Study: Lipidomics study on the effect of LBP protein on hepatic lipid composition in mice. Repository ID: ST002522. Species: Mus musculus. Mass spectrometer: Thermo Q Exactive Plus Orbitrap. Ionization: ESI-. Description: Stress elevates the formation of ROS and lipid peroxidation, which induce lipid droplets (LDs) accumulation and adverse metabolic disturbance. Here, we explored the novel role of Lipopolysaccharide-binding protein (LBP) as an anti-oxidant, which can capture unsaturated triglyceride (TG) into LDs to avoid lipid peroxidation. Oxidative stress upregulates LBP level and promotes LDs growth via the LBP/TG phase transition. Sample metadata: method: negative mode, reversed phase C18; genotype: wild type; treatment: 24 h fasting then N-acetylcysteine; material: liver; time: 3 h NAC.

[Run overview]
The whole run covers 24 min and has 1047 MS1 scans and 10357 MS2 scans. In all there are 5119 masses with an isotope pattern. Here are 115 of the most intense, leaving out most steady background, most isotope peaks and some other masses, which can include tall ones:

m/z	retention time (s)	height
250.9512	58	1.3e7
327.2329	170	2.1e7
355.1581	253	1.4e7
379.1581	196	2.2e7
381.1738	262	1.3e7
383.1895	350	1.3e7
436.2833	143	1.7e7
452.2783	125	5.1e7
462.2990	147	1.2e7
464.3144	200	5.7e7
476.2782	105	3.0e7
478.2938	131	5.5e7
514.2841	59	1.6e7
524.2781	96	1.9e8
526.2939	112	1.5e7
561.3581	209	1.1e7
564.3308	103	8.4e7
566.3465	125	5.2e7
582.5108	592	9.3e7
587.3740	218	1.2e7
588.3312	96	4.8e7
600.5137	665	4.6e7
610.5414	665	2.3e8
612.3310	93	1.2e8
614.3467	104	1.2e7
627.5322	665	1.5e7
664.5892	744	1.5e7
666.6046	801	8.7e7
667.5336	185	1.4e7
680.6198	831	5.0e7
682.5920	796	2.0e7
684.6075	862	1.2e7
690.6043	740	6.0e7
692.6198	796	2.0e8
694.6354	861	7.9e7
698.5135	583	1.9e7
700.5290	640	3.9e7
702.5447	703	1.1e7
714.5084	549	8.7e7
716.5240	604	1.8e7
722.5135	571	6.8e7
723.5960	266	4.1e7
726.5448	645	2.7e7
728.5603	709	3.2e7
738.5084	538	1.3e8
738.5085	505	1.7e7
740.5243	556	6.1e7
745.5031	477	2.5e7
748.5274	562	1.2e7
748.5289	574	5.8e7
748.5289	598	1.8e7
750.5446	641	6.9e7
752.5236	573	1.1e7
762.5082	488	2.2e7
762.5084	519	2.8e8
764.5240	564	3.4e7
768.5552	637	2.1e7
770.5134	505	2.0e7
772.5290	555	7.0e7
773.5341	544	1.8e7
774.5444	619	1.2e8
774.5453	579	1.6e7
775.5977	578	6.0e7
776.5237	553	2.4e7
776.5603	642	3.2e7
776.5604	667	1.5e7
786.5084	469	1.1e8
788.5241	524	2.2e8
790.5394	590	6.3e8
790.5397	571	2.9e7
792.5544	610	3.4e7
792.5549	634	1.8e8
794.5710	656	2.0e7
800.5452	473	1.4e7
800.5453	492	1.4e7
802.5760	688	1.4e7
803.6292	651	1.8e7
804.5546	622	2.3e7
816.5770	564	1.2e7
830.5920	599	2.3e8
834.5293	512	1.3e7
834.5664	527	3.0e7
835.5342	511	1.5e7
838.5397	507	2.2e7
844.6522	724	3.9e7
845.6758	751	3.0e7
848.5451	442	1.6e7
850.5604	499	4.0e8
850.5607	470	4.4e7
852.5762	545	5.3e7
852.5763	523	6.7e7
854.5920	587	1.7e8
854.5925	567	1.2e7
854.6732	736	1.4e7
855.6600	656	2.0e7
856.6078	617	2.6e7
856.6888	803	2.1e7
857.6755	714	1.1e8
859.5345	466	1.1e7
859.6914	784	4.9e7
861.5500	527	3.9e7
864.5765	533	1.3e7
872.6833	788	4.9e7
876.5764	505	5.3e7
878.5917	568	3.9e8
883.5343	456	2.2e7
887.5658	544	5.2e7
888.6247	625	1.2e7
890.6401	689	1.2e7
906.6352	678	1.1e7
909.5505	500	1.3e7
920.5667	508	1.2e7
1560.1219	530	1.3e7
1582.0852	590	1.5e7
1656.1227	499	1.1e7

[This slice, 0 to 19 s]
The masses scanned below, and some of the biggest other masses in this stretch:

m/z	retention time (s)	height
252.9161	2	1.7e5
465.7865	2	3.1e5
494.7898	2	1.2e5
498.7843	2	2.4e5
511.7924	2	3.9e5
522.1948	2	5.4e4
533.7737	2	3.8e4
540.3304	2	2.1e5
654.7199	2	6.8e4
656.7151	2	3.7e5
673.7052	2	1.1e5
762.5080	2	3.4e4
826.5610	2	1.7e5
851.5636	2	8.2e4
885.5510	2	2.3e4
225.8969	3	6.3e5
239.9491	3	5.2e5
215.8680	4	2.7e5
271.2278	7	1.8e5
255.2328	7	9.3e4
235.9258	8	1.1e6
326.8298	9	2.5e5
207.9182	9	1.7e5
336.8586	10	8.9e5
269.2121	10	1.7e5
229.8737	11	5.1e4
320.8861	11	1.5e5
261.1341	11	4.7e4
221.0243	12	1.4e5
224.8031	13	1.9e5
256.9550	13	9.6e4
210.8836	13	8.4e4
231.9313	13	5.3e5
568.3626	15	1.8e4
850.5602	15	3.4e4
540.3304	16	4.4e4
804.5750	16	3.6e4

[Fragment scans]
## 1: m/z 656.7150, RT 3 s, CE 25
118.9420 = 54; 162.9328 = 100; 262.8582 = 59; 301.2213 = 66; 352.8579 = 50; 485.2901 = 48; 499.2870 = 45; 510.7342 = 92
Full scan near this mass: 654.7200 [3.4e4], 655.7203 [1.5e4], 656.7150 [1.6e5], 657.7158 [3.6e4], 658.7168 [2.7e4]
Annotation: Likely inorganic or metal-containing ion. (p = 0.65)

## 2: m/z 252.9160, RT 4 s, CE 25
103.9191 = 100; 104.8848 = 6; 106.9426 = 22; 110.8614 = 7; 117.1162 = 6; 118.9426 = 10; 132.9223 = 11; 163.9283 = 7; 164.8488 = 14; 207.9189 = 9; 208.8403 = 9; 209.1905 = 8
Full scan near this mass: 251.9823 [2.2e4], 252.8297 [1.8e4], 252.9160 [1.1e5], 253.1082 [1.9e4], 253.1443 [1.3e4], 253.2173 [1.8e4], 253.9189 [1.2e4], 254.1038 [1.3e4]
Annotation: Likely inorganic or metal-containing ion. (p = 0.80)

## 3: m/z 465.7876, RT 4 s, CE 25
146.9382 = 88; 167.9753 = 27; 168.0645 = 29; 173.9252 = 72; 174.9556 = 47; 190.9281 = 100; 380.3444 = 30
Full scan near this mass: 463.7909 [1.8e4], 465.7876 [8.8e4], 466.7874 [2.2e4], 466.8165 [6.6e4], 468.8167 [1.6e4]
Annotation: Likely inorganic or metal-containing ion. (p = 0.65)

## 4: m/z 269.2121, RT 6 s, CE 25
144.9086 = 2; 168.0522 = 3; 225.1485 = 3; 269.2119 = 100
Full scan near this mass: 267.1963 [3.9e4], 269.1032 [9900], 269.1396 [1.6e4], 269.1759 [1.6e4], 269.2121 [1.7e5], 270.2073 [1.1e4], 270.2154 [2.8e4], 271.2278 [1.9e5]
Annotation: Ion formula probably C16H29O3-.

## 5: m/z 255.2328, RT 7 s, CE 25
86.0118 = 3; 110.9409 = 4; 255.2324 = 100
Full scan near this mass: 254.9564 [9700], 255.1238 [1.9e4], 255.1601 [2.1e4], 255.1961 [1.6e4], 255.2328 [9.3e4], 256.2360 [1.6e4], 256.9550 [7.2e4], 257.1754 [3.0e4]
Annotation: Ion formula probably C16H31O2-. This scan alone may not settle the call.

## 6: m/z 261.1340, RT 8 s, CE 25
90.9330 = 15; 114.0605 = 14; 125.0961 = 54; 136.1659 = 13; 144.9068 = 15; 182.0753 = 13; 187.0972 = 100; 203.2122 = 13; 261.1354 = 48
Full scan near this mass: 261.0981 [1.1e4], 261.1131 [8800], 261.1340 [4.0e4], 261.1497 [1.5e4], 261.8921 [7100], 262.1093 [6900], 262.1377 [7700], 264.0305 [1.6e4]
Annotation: The ion is C12H21O6-. (p = 0.97).
Fragment ions:
- 125.0961: C8H13O-
- 187.0972: C9H15O4- (loss of C3H6O2)
- 261.1354: precursor

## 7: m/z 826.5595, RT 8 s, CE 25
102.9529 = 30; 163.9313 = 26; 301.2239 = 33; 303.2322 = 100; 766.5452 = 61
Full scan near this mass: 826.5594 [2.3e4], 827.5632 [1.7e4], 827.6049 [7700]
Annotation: Ion formula probably C45H81NO10P-.

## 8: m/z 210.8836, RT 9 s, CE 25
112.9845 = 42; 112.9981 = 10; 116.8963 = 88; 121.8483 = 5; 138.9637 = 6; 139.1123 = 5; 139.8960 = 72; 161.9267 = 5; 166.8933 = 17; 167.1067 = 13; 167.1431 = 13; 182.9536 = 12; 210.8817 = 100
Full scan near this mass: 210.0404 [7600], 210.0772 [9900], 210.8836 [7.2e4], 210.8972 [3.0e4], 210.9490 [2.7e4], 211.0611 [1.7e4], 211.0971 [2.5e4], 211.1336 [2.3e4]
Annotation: Likely inorganic or metal-containing ion. (p = 0.80) The spectrum may be mixed.

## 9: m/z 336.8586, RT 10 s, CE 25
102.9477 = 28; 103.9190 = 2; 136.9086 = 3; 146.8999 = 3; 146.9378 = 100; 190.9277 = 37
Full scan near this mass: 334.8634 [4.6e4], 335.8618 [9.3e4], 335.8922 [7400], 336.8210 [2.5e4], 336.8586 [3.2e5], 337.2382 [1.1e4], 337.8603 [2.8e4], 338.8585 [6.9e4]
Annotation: Likely inorganic or metal-containing ion. (p = 0.80)

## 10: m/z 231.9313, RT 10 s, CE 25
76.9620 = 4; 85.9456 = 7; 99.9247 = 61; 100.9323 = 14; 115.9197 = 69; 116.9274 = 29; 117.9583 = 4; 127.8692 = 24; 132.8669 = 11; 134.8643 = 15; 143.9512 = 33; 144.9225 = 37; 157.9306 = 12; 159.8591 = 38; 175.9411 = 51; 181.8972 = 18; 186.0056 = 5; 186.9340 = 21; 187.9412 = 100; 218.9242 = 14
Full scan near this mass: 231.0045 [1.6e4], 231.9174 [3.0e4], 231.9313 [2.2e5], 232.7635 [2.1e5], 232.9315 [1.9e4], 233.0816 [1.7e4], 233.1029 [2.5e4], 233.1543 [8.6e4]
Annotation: Likely inorganic or metal-containing ion. (p = 0.80)

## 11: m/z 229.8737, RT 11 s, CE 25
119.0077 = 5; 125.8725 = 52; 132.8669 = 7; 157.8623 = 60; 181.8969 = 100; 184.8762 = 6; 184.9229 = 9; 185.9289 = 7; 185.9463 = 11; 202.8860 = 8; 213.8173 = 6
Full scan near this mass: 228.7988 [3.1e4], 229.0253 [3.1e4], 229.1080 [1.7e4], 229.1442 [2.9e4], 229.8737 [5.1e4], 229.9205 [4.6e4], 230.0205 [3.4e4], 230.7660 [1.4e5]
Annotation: Likely inorganic or metal-containing ion. (p = 0.80) The spectrum may be mixed.

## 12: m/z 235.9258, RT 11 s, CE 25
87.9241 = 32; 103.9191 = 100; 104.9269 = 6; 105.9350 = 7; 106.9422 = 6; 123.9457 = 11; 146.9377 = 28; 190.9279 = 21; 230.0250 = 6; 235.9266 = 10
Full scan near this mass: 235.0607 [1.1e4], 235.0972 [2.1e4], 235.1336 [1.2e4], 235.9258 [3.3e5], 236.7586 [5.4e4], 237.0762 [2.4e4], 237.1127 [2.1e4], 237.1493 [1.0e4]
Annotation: Likely inorganic or metal-containing ion. (p = 0.80)

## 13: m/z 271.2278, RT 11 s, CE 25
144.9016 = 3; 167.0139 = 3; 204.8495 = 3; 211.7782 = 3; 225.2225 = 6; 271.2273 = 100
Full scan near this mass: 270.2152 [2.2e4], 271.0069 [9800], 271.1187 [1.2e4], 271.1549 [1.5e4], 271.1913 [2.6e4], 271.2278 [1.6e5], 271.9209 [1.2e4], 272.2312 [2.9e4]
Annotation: Ion formula probably C16H31O3-.

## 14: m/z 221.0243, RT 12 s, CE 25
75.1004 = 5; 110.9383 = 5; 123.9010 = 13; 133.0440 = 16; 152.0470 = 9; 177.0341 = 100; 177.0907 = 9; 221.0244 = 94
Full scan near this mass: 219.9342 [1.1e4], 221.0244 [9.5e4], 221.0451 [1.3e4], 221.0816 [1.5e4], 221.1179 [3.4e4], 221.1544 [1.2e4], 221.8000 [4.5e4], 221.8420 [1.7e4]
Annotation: Losses from the precursor: CO2 to 177.0341. Ranked ion formulas (unconfirmed): C6H9N2O5S-, score 0.17. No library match.

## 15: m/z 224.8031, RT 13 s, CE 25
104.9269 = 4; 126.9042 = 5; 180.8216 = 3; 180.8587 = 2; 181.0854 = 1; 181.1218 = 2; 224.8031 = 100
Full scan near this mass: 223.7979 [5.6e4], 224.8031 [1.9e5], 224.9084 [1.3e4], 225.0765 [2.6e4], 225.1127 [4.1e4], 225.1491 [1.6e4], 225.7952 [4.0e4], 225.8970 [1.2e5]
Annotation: Likely inorganic or metal-containing ion. (p = 0.80)

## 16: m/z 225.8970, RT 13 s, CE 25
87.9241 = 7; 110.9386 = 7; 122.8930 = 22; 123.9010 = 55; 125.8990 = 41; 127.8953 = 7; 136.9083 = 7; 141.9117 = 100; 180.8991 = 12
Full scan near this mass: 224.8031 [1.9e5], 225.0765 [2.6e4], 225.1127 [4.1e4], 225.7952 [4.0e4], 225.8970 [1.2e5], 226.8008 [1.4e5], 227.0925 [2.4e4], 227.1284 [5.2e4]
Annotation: Likely inorganic or metal-containing ion. (p = 0.80)

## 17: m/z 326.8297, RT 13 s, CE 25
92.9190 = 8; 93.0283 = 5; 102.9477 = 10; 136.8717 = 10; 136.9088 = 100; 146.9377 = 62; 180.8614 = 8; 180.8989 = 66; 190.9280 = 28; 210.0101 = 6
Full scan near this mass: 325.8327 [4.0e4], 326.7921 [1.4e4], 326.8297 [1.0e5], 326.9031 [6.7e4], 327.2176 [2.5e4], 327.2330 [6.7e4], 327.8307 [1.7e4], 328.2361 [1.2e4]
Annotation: Likely inorganic or metal-containing ion. (p = 0.80) The spectrum may be mixed.

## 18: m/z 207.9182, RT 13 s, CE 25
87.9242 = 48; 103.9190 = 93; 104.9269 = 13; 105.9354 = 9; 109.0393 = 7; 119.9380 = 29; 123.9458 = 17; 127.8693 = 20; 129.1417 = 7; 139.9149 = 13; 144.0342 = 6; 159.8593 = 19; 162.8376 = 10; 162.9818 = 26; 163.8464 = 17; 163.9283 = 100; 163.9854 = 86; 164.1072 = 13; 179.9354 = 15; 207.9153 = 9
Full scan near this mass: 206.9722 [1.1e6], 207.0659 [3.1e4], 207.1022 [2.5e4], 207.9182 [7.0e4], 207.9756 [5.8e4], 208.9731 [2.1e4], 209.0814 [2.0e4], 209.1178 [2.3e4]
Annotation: Likely inorganic or metal-containing ion. (p = 0.80) The spectrum may be mixed.

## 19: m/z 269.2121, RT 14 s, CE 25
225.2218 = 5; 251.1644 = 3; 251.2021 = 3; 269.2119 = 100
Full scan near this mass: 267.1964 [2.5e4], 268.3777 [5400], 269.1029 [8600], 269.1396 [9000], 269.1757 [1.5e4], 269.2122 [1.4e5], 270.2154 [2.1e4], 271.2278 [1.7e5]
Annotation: The ion is C16H29O3-. (p = 1.00). Likely class: Fatty Acyls.
Fragment ions:
- 225.2218: C15H29O- (loss of CO2)
- 251.2021: C16H27O2- (loss of H2O)
- 269.2119: precursor

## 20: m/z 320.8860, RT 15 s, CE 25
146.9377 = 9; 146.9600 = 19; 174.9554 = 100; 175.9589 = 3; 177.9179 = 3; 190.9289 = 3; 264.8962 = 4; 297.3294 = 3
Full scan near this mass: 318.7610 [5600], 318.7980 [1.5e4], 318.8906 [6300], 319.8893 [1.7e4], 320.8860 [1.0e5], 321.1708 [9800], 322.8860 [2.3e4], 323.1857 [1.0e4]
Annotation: Likely inorganic or metal-containing ion. (p = 0.80)

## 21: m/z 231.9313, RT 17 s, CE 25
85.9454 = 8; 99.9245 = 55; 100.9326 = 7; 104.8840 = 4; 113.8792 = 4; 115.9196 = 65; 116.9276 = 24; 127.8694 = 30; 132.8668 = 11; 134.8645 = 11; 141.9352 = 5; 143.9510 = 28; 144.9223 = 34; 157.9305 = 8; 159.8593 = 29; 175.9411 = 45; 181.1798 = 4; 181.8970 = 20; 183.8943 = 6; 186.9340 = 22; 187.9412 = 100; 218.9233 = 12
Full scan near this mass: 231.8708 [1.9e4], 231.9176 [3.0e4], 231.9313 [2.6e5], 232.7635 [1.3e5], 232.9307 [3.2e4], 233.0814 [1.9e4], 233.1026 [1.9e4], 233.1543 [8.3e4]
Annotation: Likely inorganic or metal-containing ion. (p = 0.80)

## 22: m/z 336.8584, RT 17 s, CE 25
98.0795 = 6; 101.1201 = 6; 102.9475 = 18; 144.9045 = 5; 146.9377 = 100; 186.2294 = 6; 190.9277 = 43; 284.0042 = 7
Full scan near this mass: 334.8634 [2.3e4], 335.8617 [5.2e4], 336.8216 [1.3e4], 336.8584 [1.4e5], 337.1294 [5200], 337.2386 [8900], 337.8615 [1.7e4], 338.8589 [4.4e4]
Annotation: Likely inorganic or metal-containing ion. (p = 0.80)

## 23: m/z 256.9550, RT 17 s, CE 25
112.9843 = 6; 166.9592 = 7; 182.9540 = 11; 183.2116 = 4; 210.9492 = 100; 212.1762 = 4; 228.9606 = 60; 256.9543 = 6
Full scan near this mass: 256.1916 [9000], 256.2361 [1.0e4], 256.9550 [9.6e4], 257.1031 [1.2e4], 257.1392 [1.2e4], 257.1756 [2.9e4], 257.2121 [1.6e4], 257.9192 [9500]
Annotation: Likely inorganic or metal-containing ion. (p = 0.80)

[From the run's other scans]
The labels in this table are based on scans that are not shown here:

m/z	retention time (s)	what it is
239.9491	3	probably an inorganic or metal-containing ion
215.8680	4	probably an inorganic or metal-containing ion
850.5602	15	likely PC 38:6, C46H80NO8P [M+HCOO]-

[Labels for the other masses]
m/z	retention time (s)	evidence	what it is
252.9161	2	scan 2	probably an inorganic or metal-containing ion
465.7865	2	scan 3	probably an inorganic or metal-containing ion
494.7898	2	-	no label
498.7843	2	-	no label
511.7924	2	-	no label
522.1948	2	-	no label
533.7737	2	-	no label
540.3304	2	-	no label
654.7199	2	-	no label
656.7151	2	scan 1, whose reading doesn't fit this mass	no label
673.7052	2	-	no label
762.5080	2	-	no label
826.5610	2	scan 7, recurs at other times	tentatively C45H81NO10P- (perhaps background, or a peak's tail)
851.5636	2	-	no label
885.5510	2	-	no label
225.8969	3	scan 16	probably an inorganic or metal-containing ion
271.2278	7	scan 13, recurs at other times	tentatively C16H31O3- (perhaps background, or a peak's tail)
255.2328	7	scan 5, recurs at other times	tentatively C16H31O2- (perhaps background, or a peak's tail)
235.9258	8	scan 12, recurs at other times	probably an inorganic or metal-containing ion (perhaps background, or a peak's tail)
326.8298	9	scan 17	probably an inorganic or metal-containing ion
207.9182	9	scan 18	probably an inorganic or metal-containing ion
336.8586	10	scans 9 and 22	probably an inorganic or metal-containing ion
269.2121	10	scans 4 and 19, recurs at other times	tentatively C16H29O3- (perhaps background, or a peak's tail)
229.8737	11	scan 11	probably an inorganic or metal-containing ion
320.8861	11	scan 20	probably an inorganic or metal-containing ion
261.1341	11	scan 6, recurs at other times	C12H21O6- (perhaps background, or a peak's tail)
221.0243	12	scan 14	no label
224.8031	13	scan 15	probably an inorganic or metal-containing ion
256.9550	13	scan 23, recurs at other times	probably an inorganic or metal-containing ion (perhaps background, or a peak's tail)
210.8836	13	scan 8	probably an inorganic or metal-containing ion
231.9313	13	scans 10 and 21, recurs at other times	probably an inorganic or metal-containing ion (perhaps background, or a peak's tail)
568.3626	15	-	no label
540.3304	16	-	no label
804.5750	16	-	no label